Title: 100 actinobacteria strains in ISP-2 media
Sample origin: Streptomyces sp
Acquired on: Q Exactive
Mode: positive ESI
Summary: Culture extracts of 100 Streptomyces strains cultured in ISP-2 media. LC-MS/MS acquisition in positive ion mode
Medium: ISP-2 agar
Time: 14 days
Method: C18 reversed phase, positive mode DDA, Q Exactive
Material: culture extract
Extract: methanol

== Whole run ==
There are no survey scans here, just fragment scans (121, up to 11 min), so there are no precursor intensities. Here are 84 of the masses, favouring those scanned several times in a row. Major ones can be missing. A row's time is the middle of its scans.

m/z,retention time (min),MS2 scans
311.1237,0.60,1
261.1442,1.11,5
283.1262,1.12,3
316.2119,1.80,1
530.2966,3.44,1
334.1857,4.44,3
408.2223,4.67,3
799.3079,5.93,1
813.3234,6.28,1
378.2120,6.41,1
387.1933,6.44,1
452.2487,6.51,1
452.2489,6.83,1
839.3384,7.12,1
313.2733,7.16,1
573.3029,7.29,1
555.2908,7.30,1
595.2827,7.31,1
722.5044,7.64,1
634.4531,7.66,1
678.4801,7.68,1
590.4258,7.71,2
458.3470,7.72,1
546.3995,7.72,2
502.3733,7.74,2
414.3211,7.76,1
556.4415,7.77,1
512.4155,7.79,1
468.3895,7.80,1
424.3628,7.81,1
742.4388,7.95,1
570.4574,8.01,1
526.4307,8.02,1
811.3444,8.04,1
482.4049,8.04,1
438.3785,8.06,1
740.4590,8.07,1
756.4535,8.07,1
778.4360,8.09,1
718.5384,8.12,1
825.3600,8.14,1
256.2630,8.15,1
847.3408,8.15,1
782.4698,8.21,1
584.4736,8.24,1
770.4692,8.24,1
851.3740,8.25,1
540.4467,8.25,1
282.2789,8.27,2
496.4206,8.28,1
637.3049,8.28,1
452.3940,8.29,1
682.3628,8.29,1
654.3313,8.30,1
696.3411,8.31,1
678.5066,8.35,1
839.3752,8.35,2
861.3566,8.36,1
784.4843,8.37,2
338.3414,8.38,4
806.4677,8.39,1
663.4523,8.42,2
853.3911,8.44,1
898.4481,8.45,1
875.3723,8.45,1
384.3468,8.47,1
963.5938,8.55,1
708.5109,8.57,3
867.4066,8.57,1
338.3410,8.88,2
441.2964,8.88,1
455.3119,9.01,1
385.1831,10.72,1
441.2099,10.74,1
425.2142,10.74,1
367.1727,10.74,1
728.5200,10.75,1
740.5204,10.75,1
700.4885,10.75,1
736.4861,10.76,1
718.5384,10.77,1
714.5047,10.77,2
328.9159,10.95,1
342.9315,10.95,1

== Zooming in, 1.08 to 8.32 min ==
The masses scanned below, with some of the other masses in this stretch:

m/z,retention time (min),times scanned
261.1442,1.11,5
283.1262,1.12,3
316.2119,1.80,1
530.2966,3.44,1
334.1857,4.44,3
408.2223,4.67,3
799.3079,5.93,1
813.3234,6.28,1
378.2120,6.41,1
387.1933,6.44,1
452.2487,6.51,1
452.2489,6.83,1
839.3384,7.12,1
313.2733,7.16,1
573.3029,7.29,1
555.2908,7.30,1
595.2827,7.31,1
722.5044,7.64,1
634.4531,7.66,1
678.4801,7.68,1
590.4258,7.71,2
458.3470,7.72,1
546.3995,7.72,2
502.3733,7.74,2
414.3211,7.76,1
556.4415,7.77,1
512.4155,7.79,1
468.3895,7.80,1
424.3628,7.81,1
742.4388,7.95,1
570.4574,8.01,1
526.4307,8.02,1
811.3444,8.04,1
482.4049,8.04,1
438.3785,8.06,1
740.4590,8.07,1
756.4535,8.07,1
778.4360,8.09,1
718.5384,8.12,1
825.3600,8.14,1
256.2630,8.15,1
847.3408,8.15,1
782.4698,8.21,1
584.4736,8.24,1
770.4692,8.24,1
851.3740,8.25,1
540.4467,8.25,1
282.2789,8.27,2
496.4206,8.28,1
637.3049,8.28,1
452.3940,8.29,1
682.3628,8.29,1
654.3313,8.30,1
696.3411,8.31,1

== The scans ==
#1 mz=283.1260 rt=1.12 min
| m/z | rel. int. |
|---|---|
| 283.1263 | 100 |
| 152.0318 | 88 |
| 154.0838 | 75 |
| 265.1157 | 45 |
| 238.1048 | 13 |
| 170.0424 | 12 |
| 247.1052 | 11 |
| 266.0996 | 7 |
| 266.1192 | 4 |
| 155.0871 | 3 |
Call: [M+Na]+ of C11H20N2O5; a weak lead is gamma-Glutamylleucine, CC(C)CC(NC(=O)CCC(N)C(=O)O)C(=O)O or something close to it. (p = 0.54). Class: Carboxylic acids and derivatives.
Chance of each structure for C11H20N2O5 [M+Na]+: gamma-Glutamylleucine, CC(C)CC(NC(=O)CCC(N)C(=O)O)C(=O)O (15%); gamma-Glu-Ile, CCC(C)C(NC(=O)CCC(N)C(=O)O)C(=O)O (5%); none of these (80%)
Assigned peaks: 152.0318 = C5H7NNaO3+; 154.0838 = C6H13NNaO2+; 170.0424 = C5H9NNaO4+; 238.1048 = C10H17NNaO4+; 265.1157 = C11H18N2NaO4+; 266.0996 = C11H17NNaO5+; 283.1263 = precursor

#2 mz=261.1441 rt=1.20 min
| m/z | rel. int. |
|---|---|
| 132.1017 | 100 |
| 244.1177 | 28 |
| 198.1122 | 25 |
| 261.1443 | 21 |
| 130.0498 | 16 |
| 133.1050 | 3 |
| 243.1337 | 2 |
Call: Comes out with scan 1, and the two masses fit one molecule, C11H20N2O5, as [M+Na]+ there and [M+H]+ here. [M+H]+ of C11H20N2O5; a weak lead is gamma-Glutamylleucine, CC(C)CC(NC(=O)CCC(N)C(=O)O)C(=O)O or something close to it. (p = 0.67). Class: Carboxylic acids and derivatives.
Assigned peaks: 130.0498 = C5H8NO3+; 132.1017 = C6H14NO2+; 198.1122 = C10H16NO3+; 244.1177 = C11H18NO5+; 261.1443 = precursor

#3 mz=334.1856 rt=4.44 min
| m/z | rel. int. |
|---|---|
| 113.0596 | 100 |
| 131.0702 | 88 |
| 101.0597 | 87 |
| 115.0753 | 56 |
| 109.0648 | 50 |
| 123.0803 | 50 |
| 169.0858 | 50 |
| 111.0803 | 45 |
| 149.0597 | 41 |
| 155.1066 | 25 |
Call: Ion C15H28NO7+, likely [M+NH4]+ of C15H24O7; structure open. (p = 0.87).
Assigned peaks: 101.0597 = C5H9O2+; 109.0648 = C7H9O+; 111.0803 = C7H11O+; 113.0596 = C6H9O2+; 115.0753 = C6H11O2+; 123.0803 = C8H11O+; 131.0702 = C6H11O3+; 149.0597 = C9H9O2+; 155.1066 = C9H15O2+; 169.0858 = C9H13O3+

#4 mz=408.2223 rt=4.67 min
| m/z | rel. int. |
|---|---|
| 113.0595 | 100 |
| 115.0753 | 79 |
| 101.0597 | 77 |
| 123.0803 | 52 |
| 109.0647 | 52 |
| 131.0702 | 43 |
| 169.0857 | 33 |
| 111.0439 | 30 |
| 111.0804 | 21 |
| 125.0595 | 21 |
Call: Ion C18H34NO9+, likely [M+NH4]+ of C18H30O9; structure open. (p = 0.76).
Assigned peaks: 101.0597 = C5H9O2+; 109.0647 = C7H9O+; 111.0439 = C6H7O2+; 111.0804 = C7H11O+; 113.0595 = C6H9O2+; 115.0753 = C6H11O2+; 123.0803 = C8H11O+; 125.0595 = C7H9O2+; 131.0702 = C6H11O3+; 169.0857 = C9H13O3+

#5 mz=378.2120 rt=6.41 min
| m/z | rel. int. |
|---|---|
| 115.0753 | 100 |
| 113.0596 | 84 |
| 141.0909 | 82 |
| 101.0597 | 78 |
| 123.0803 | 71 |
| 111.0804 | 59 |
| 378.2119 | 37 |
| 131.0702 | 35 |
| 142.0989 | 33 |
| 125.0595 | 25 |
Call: Best ion formula, uncertain: C17H32NO8+. (p = 0.58).
Assigned peaks: 101.0597 = C5H9O2+; 111.0804 = C7H11O+; 113.0596 = C6H9O2+; 115.0753 = C6H11O2+; 123.0803 = C8H11O+; 125.0595 = C7H9O2+; 131.0702 = C6H11O3+; 141.0909 = C8H13O2+; 378.2119 = precursor

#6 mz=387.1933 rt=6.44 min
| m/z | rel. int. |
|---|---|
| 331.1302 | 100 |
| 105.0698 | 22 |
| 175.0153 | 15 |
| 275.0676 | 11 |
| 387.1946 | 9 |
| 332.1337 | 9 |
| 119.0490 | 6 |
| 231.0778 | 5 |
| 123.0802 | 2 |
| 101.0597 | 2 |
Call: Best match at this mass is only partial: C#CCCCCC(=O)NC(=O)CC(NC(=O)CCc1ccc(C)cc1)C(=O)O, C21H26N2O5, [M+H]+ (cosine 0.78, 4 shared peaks). Tentative formulas, best first: C24H28NaO3+ 0.21. Losses from the precursor: C4H8 to 331.1302. By mass alone: 105.0698 C8H9+.

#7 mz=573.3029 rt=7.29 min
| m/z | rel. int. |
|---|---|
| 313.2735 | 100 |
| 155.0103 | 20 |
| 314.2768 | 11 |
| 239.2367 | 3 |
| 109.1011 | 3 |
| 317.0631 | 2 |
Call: Likely the lipid LPI 16:0 (C25H49O12P, [M+H]+). (p = 0.89).
Assigned peaks: 155.0103 = C3H8O5P+; 313.2735 = C19H37O3+

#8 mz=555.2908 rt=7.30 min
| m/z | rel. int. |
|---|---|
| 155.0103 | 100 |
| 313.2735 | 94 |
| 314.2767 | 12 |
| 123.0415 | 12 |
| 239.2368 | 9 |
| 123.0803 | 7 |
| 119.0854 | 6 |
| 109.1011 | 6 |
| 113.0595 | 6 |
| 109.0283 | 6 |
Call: Likely the lipid LPI 16:0 (C25H49O12P, [M+H-H2O]+). This scan alone may not settle the call. (p = 0.72).
Assigned peaks: 109.0283 = C6H5O2+; 109.1011 = C8H13+; 113.0595 = C6H9O2+; 119.0854 = C9H11+; 123.0803 = C8H11O+; 155.0103 = C3H8O5P+; 239.2368 = C16H31O+; 313.2735 = C19H37O3+

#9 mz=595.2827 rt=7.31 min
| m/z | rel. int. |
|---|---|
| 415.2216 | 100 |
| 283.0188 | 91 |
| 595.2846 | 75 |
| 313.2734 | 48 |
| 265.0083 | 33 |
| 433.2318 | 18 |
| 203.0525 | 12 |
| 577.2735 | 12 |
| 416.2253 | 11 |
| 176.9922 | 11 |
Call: Elutes with scan 7, and the two masses fit one molecule, C25H49O12P, as [M+H]+ there and [M+Na]+ here. Likely the lipid LPI 16:0 (C25H49O12P, [M+Na]+). (p = 0.81).
Assigned peaks: 176.9922 = C3H7NaO5P+; 203.0525 = C6H12NaO6+; 265.0083 = C6H11NaO8P+; 283.0188 = C6H13NaO9P+; 313.2734 = C19H37O3+; 415.2216 = C19H37NaO6P+; 433.2318 = C19H39NaO7P+; 577.2735 = C25H47NaO11P+; 595.2846 = precursor

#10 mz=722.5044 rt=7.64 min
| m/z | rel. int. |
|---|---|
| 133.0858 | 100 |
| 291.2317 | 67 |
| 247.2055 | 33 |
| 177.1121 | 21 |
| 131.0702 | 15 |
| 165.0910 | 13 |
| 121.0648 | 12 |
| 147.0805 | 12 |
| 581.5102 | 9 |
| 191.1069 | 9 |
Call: [M+NH4]+ of C37H68O12; a weak lead is CCCCCCCCCc1ccc(OCCOCCOCCOCCOCCOCCOCCOCCOCCOCCOCCO)cc1 or something close to it. (p = 0.52). Class: Phenol ethers.
Chance of each structure for C37H68O12 [M+NH4]+: CCCCCCCCCc1ccc(OCCOCCOCCOCCOCCOCCOCCOCCOCCOCCOCCO)cc1 (39%); CCCCCCC(C)(C)c1ccc(OCCOCCOCCOCCOCCOCCOCCOCCOCCOCCOCCO)cc1 (5%); CCC(C)CCC(CC)c1ccc(OCCOCCOCCOCCOCCOCCOCCOCCOCCOCCOCCO)cc1 (5%); CCCCCC(C)(CC)c1ccc(OCCOCCOCCOCCOCCOCCOCCOCCOCCOCCOCCO)cc1 (4%); none of these (47%)
Assigned peaks: 121.0648 = C8H9O+; 131.0702 = C6H11O3+; 133.0858 = C6H13O3+; 147.0805 = C10H11O+; 165.0910 = C10H13O2+; 177.1121 = C8H17O4+; 191.1069 = C12H15O2+; 247.2055 = C17H27O+; 291.2317 = C19H31O2+

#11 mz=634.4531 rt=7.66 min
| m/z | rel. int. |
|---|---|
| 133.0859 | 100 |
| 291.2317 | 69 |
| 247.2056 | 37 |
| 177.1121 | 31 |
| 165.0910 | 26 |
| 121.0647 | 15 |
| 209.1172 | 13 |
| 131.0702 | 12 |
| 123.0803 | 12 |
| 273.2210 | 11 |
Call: [M+NH4]+ of C33H60O10; best candidate, uncertain: Nonoxynol-9, CCCCCCCCCc1ccc(OCCOCCOCCOCCOCCOCCOCCOCCOCCO)cc1. (p = 0.51). Class: Phenol ethers.
Chance of each structure for C33H60O10 [M+NH4]+: Nonoxynol-9, CCCCCCCCCc1ccc(OCCOCCOCCOCCOCCOCCOCCOCCOCCO)cc1 (51%); CCC(C)CCC(CC)c1ccc(OCCOCCOCCOCCOCCOCCOCCOCCOCCO)cc1 (7%); CCC(C)CC(C)(CC)c1ccc(OCCOCCOCCOCCOCCOCCOCCOCCOCCO)cc1 (6%); CCCCCCC(C)(C)c1ccc(OCCOCCOCCOCCOCCOCCOCCOCCOCCO)cc1 (5%); none of these (31%)
Assigned peaks: 121.0647 = C8H9O+; 123.0803 = C8H11O+; 131.0702 = C6H11O3+; 133.0859 = C6H13O3+; 165.0910 = C10H13O2+; 177.1121 = C8H17O4+; 209.1172 = C12H17O3+; 247.2056 = C17H27O+; 273.2210 = C19H29O+; 291.2317 = C19H31O2+

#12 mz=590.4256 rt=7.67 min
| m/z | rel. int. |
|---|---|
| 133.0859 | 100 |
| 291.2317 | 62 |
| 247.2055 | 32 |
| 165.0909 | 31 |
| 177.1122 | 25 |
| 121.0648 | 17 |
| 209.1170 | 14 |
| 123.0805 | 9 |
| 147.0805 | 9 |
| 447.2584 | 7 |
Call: [M+NH4]+ of C31H56O9; a weak lead is CCCCCCCCCc1ccc(OCCOCCOCCOCCOCCOCCOCCOCCO)cc1 or something close to it. (p = 0.52).
Chance of each structure for C31H56O9 [M+NH4]+: CCCCCCCCCc1ccc(OCCOCCOCCOCCOCCOCCOCCOCCO)cc1 (32%); CCCCCCC(C)(C)c1ccc(OCCOCCOCCOCCOCCOCCOCCOCCO)cc1 (6%); CCC(C)CCC(CC)c1ccc(OCCOCCOCCOCCOCCOCCOCCOCCO)cc1 (4%); CCCCC(CCCC)c1ccc(OCCOCCOCCOCCOCCOCCOCCOCCO)cc1 (4%); CCCCCC(C)(CC)c1ccc(OCCOCCOCCOCCOCCOCCOCCOCCO)cc1 (3%); none of these (51%)
Assigned peaks: 121.0648 = C8H9O+; 123.0805 = C8H11O+; 147.0805 = C10H11O+; 165.0909 = C10H13O2+; 209.1170 = C12H17O3+; 247.2055 = C17H27O+; 291.2317 = C19H31O2+; 447.2584 = C22H39O9+

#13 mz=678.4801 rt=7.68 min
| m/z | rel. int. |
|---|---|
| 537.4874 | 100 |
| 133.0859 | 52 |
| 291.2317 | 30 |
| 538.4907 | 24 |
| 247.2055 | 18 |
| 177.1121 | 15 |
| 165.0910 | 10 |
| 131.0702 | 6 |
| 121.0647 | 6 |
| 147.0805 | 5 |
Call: [M+NH4]+ of C35H64O11; a weak lead is CCCCCCCCCc1ccc(OCCOCCOCCOCCOCCOCCOCCOCCOCCOCCO)cc1 or something close to it. (p = 0.52). Class: Phenol ethers.
Chance of each structure for C35H64O11 [M+NH4]+: CCCCCCCCCc1ccc(OCCOCCOCCOCCOCCOCCOCCOCCOCCOCCO)cc1 (20%); CCCCCC(C)(CC)c1ccc(OCCOCCOCCOCCOCCOCCOCCOCCOCCOCCO)cc1 (3%); none of these (77%)
Assigned peaks: 121.0647 = C8H9O+; 131.0702 = C6H11O3+; 133.0859 = C6H13O3+; 147.0805 = C10H11O+; 165.0910 = C10H13O2+; 177.1121 = C8H17O4+; 247.2055 = C17H27O+; 291.2317 = C19H31O2+; 537.4874 = C34H65O4+

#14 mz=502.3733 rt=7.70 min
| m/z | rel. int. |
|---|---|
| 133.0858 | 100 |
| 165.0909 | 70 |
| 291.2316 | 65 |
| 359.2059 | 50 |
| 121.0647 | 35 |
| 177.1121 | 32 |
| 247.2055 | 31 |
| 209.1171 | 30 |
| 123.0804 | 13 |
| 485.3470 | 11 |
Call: [M+NH4]+ of C27H48O7; a weak lead is CCCCCCCCCc1ccc(OCCOCCOCCOCCOCCOCCO)cc1 or something close to it. (p = 0.51). Class: Benzene and substituted derivatives.
Chance of each structure for C27H48O7 [M+NH4]+: CCCCCCCCCc1ccc(OCCOCCOCCOCCOCCOCCO)cc1 (37%); CCCCCCC(C)(C)c1ccc(OCCOCCOCCOCCOCCOCCO)cc1 (29%); CCC(C)CCC(CC)c1ccc(OCCOCCOCCOCCOCCOCCO)cc1 (4%); none of these (30%)
Assigned peaks: 121.0647 = C8H9O+; 123.0804 = C8H11O+; 165.0909 = C10H13O2+; 209.1171 = C12H17O3+; 247.2055 = C17H27O+; 359.2059 = C18H31O7+; 485.3470 = C27H49O7+

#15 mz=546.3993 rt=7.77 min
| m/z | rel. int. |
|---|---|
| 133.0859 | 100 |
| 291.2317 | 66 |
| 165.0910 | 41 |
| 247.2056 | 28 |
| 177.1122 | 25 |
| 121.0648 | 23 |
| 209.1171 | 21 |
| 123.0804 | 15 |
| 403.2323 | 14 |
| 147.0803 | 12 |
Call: [M+NH4]+ of C29H52O8; a weak lead is CCCCCCCCCc1ccc(OCCOCCOCCOCCOCCOCCOCCO)cc1 or something close to it. (p = 0.51).
Chance of each structure for C29H52O8 [M+NH4]+: CCCCCCCCCc1ccc(OCCOCCOCCOCCOCCOCCOCCO)cc1 (21%); CCCCCCC(C)(C)c1ccc(OCCOCCOCCOCCOCCOCCOCCO)cc1 (17%); none of these (62%)
Assigned peaks: 121.0648 = C8H9O+; 123.0804 = C8H11O+; 147.0803 = C10H11O+; 165.0910 = C10H13O2+; 209.1171 = C12H17O3+; 247.2056 = C17H27O+; 291.2317 = C19H31O2+; 403.2323 = C20H35O8+

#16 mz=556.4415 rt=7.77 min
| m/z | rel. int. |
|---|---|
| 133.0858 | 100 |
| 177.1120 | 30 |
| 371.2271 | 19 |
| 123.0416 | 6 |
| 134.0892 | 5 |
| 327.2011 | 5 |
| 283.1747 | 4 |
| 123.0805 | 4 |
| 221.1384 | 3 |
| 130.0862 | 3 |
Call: [M+NH4]+ of C28H58O9; a weak lead is Octaethylene glycol monododecyl ether, CCCCCCCCCCCCOCCOCCOCCOCCOCCOCCOCCOCCO or something close to it. (p = 0.67). Class: Organooxygen compounds.
Assigned peaks: 133.0858 = C6H13O3+; 177.1120 = C8H17O4+; 283.1747 = C12H27O7+; 327.2011 = C14H31O8+; 371.2271 = C16H35O9+

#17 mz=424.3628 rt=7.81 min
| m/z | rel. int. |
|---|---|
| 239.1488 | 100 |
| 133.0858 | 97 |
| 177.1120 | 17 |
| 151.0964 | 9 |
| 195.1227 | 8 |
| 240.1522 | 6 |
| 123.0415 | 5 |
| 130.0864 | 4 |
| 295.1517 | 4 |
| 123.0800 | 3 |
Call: Likely Laureth-5, CCCCCCCCCCCCOCCOCCOCCOCCOCCO or a close isomer (C22H46O6, [M+NH4]+). (p = 0.79). Class: Organooxygen compounds.
Chance of each structure for C22H46O6 [M+NH4]+: Laureth-5, CCCCCCCCCCCCOCCOCCOCCOCCOCCO (44%); CCCCCCCCCCC(C)OCCOCCOCCOCCOCCO (17%); CCCCCCCCCC(CC)OCCOCCOCCOCCOCCO (4%); CCCCCCCC(CCCC)OCCOCCOCCOCCOCCO (3%); none of these (32%)
Assigned peaks: 151.0964 = C6H15O4+; 195.1227 = C8H19O5+; 239.1488 = C10H23O6+

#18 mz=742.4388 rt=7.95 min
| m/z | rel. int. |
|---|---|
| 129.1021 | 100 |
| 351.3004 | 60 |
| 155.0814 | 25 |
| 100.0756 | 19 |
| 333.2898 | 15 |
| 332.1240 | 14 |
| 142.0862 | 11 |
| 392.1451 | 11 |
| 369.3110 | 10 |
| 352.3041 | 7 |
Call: Likely Nocardimicin C, CCCCCCCCCCCC(OC(=O)C(CCCCN(O)C(C)=O)NC(=O)c1coc(-c2ccccc2O)n1)C(C)C(=O)NC1CCCCNC1=O or a close isomer (C39H59N5O9, [M+H]+). (p = 0.70). Class: Carboxylic acids and derivatives.
Assigned peaks: 100.0756 = C5H10NO+; 129.1021 = C6H13N2O+; 142.0862 = C7H12NO2+; 155.0814 = C7H11N2O2+; 332.1240 = C16H18N3O5+; 333.2898 = C21H37N2O+; 351.3004 = C21H39N2O2+; 369.3110 = C21H41N2O3+

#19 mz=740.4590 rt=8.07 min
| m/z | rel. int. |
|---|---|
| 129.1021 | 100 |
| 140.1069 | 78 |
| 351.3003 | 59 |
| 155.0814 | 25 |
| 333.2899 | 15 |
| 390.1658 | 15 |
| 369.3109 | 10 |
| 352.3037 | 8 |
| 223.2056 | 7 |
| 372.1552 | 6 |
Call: Best ion formula, uncertain: C40H62N5O8+. This ion alone may not settle the call. (p = 0.66).
Assigned peaks: 129.1021 = C6H13N2O+; 140.1069 = C8H14NO+; 155.0814 = C7H11N2O2+; 223.2056 = C15H27O+; 333.2899 = C21H37N2O+; 351.3003 = C21H39N2O2+; 369.3109 = C21H41N2O3+; 372.1552 = C19H22N3O5+; 390.1658 = C19H24N3O6+

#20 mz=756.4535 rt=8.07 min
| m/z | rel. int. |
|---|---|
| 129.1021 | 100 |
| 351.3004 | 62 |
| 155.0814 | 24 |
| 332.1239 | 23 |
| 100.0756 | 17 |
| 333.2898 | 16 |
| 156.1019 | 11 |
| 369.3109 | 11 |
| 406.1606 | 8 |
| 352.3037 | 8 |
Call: Ion C40H62N5O9+, likely [M+H]+ of C40H61N5O9; structure open. (p = 0.72). Class: Carboxylic acids and derivatives.
Assigned peaks: 100.0756 = C5H10NO+; 129.1021 = C6H13N2O+; 155.0814 = C7H11N2O2+; 156.1019 = C8H14NO2+; 332.1239 = C16H18N3O5+; 333.2898 = C21H37N2O+; 351.3004 = C21H39N2O2+; 369.3109 = C21H41N2O3+

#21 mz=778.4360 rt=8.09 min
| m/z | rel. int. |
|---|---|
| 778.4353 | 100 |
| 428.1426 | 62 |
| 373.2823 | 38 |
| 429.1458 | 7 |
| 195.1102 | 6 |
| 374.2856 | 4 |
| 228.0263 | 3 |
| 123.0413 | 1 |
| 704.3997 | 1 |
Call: Comes out with scan 20, and together they fit one molecule, C40H61N5O9, as [M+H]+ there and [M+Na]+ here. So this ion is probably C40H61N5NaO9+.
Assigned peaks: 195.1102 = C8H16N2NaO2+; 778.4353 = precursor

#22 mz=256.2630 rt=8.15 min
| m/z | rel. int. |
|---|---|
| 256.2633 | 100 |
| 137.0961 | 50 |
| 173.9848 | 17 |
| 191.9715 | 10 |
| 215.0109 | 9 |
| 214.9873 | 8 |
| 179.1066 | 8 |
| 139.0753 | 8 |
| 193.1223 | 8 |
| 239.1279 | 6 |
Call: No annotation.

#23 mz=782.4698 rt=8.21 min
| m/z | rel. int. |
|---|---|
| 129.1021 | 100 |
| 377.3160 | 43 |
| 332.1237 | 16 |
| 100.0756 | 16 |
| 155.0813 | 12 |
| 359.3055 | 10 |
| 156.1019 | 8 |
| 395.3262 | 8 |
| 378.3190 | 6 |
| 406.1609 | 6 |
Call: Best ion formula, uncertain: C42H64N5O9+. This ion alone may not settle the call. (p = 0.66).
Assigned peaks: 100.0756 = C5H10NO+; 129.1021 = C6H13N2O+; 155.0813 = C7H11N2O2+; 156.1019 = C8H14NO2+; 332.1237 = C16H18N3O5+; 359.3055 = C23H39N2O+; 377.3160 = C23H41N2O2+; 395.3262 = C23H43N2O3+

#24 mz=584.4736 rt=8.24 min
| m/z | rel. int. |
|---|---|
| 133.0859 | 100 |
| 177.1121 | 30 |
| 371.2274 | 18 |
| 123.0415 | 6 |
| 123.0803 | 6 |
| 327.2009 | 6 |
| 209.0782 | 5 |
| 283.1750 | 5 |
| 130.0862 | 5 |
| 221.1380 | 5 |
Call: Best ion formula, uncertain: C30H66NO9+. (p = 0.66). Class: Organooxygen compounds.
Chance of each structure for C30H62O9 [M+NH4]+: CCCCCCCCCCCCCCOCCOCCOCCOCCOCCOCCOCCOCCO (47%); none of these (53%)
Assigned peaks: 123.0803 = C8H11O+; 133.0859 = C6H13O3+; 177.1121 = C8H17O4+; 221.1380 = C10H21O5+; 283.1750 = C12H27O7+; 327.2009 = C14H31O8+; 371.2274 = C16H35O9+

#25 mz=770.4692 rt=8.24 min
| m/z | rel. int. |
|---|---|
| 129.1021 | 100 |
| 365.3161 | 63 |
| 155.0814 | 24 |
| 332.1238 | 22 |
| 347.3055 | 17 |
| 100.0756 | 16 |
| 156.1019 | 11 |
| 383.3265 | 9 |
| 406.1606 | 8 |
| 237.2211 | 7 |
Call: [M+H]+ of C41H63N5O9; a weak lead is Nocardimicin E, CCCCCCCCCCCCCC(OC(=O)C(CCCCN(O)C(C)=O)NC(=O)c1coc(-c2ccccc2O)n1)C(C)C(=O)NC1CCCCNC1=O or something close to it. (p = 0.50).
Assigned peaks: 100.0756 = C5H10NO+; 129.1021 = C6H13N2O+; 155.0814 = C7H11N2O2+; 156.1019 = C8H14NO2+; 237.2211 = C16H29O+; 332.1238 = C16H18N3O5+; 347.3055 = C22H39N2O+; 365.3161 = C22H41N2O2+; 383.3265 = C22H43N2O3+

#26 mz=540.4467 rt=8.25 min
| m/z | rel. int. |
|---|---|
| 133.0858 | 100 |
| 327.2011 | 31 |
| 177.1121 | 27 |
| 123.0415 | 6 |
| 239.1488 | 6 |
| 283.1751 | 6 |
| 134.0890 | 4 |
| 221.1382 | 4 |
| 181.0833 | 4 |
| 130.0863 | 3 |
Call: [M+NH4]+ of C28H58O8; a weak lead is CCCCCCCCCCCCCCOCCOCCOCCOCCOCCOCCOCCO or something close to it. (p = 0.51). Class: Organooxygen compounds.
Assigned peaks: 239.1488 = C10H23O6+; 283.1751 = C12H27O7+; 327.2011 = C14H31O8+

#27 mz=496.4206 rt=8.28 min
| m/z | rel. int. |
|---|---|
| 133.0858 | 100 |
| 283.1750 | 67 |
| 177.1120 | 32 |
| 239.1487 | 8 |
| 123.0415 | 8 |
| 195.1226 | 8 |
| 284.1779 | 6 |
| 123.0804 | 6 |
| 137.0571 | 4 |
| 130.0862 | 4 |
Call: [M+NH4]+ of C26H54O7; a weak lead is 3,6,9,12,15,18-Hexaoxadotriacontan-1-ol, CCCCCCCCCCCCCCOCCOCCOCCOCCOCCOCCO or something close to it. (p = 0.50). Class: Organooxygen compounds.
Chance of each structure for C26H54O7 [M+NH4]+: 3,6,9,12,15,18-Hexaoxadotriacontan-1-ol, CCCCCCCCCCCCCCOCCOCCOCCOCCOCCOCCO (43%); CCCCCCCCCCCCC(C)OCCOCCOCCOCCOCCOCCO (in silico) (7%); none of these (50%)
Assigned peaks: 123.0804 = C8H11O+; 195.1226 = C8H19O5+; 239.1487 = C10H23O6+; 283.1750 = C12H27O7+

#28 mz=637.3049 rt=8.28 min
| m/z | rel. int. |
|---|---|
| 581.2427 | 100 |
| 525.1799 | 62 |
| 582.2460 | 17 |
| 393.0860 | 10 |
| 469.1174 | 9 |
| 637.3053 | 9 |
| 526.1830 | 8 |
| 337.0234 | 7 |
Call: Best ion formula, uncertain: C33H51O8P2+. (p = 0.58).
Chance of each structure for C33H50O8P2 [M+H]+: CC(C)(C)c1ccc(OP2(=O)OCC3(CO2)COP(=O)(Oc2ccc(C(C)(C)C)cc2C(C)(C)C)OC3)c(C(C)(C)C)c1 (47%); none of these (53%)
Assigned peaks: 337.0234 = C11H15O8P2+; 393.0860 = C15H23O8P2+; 469.1174 = C21H27O8P2+; 525.1799 = C25H35O8P2+; 581.2427 = C29H43O8P2+; 637.3053 = precursor

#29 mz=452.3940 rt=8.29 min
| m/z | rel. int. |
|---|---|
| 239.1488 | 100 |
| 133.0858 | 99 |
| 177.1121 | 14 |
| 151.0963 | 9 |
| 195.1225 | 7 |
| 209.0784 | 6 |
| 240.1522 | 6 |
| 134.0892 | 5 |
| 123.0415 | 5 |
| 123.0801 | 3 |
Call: Ion C24H54NO6+, likely [M+NH4]+ of C24H50O6; structure open. (p = 0.75). Class: Organooxygen compounds.
Assigned peaks: 151.0963 = C6H15O4+; 195.1225 = C8H19O5+; 239.1488 = C10H23O6+

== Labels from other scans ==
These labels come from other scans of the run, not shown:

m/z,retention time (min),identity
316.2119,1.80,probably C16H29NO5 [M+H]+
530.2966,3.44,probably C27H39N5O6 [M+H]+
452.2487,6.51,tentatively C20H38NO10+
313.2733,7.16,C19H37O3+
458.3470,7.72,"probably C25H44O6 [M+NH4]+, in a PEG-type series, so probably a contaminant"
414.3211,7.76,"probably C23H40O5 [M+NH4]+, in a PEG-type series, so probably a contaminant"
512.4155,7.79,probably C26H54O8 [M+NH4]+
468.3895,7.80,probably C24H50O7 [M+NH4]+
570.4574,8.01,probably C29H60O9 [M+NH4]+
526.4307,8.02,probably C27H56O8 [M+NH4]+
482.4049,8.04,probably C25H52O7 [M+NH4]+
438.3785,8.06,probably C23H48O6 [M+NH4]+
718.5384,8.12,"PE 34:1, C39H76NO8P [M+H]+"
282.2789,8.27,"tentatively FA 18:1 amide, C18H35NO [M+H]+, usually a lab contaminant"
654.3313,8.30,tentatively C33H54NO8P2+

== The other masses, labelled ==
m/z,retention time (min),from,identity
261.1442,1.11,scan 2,"tentatively gamma-Glutamylleucine or an isomer, C11H20N2O5 [M+H]+"
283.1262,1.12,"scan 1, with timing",probably [M+Na]+ of the molecule that gives 261.1442 (tentatively gamma-Glutamylleucine or an isomer)
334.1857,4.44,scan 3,probably C15H24O7 [M+NH4]+
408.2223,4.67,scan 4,probably C18H30O9 [M+NH4]+
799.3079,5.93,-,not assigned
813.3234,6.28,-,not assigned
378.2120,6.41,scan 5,tentatively C17H32NO8+
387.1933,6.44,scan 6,not assigned
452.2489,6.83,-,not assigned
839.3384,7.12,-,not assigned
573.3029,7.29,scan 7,"likely LPI 16:0, C25H49O12P [M+H]+"
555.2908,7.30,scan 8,"likely LPI 16:0, C25H49O12P [M+H-H2O]+"
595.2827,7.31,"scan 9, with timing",probably [M+Na]+ of the molecule that gives 573.3029 (likely LPI 16:0)
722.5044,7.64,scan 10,"tentatively CCCCCCCCCc1ccc(OCCOCCOCCOCCOCCOCCOCCOCCOCCOCCOCCO)cc1 or an isomer, C37H68O12 [M+NH4]+, usually a lab contaminant"
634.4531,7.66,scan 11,"tentatively Nonoxynol-9, C33H60O10 [M+NH4]+, usually a lab contaminant"
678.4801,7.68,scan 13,"tentatively CCCCCCCCCc1ccc(OCCOCCOCCOCCOCCOCCOCCOCCOCCOCCO)cc1 or an isomer, C35H64O11 [M+NH4]+, usually a lab contaminant"
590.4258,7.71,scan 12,"tentatively CCCCCCCCCc1ccc(OCCOCCOCCOCCOCCOCCOCCOCCO)cc1 or an isomer, C31H56O9 [M+NH4]+, usually a lab contaminant"
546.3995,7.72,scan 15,"tentatively CCCCCCCCCc1ccc(OCCOCCOCCOCCOCCOCCOCCO)cc1 or an isomer, C29H52O8 [M+NH4]+, usually a lab contaminant"
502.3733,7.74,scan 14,"tentatively CCCCCCCCCc1ccc(OCCOCCOCCOCCOCCOCCO)cc1 or an isomer, C27H48O7 [M+NH4]+, usually a lab contaminant"
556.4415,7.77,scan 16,"tentatively Octaethylene glycol monododecyl ether or an isomer, C28H58O9 [M+NH4]+, usually a lab contaminant"
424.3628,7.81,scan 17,"likely Laureth-5 or an isomer, C22H46O6 [M+NH4]+, usually a lab contaminant"
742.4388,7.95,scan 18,"likely Nocardimicin C or an isomer, C39H59N5O9 [M+H]+"
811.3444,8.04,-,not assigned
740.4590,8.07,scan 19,tentatively C40H62N5O8+
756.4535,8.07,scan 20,probably C40H61N5O9 [M+H]+
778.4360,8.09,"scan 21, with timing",probably [M+Na]+ of the molecule that gives 756.4535 (C40H61N5O9)
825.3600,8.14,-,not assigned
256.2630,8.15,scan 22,not assigned
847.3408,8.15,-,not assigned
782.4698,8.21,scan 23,tentatively C42H64N5O9+
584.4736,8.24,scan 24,tentatively C30H66NO9+
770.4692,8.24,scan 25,"tentatively Nocardimicin E or an isomer, C41H63N5O9 [M+H]+"
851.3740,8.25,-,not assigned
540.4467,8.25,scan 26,"tentatively CCCCCCCCCCCCCCOCCOCCOCCOCCOCCOCCOCCO or an isomer, C28H58O8 [M+NH4]+, usually a lab contaminant"
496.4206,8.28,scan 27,"tentatively 3,6,9,12,15,18-Hexaoxadotriacontan-1-ol or an isomer, C26H54O7 [M+NH4]+, usually a lab contaminant"
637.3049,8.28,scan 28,tentatively C33H51O8P2+
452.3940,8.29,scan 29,probably C24H50O6 [M+NH4]+
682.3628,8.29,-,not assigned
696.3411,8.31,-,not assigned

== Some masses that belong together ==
- At 1.11 min, 2 masses probably come from one molecule, tentatively gamma-Glutamylleucine or an isomer (C11H20N2O5): 261.1442 [M+H]+ and 283.1262 [M+Na]+.
- At 7.29 min, 2 masses probably come from one molecule, likely LPI 16:0 (C25H49O12P): 573.3029 [M+H]+ and 595.2827 [M+Na]+.
- At 8.07 min, 2 masses probably come from one molecule, C40H61N5O9: 756.4535 [M+H]+ and 778.4360 [M+Na]+.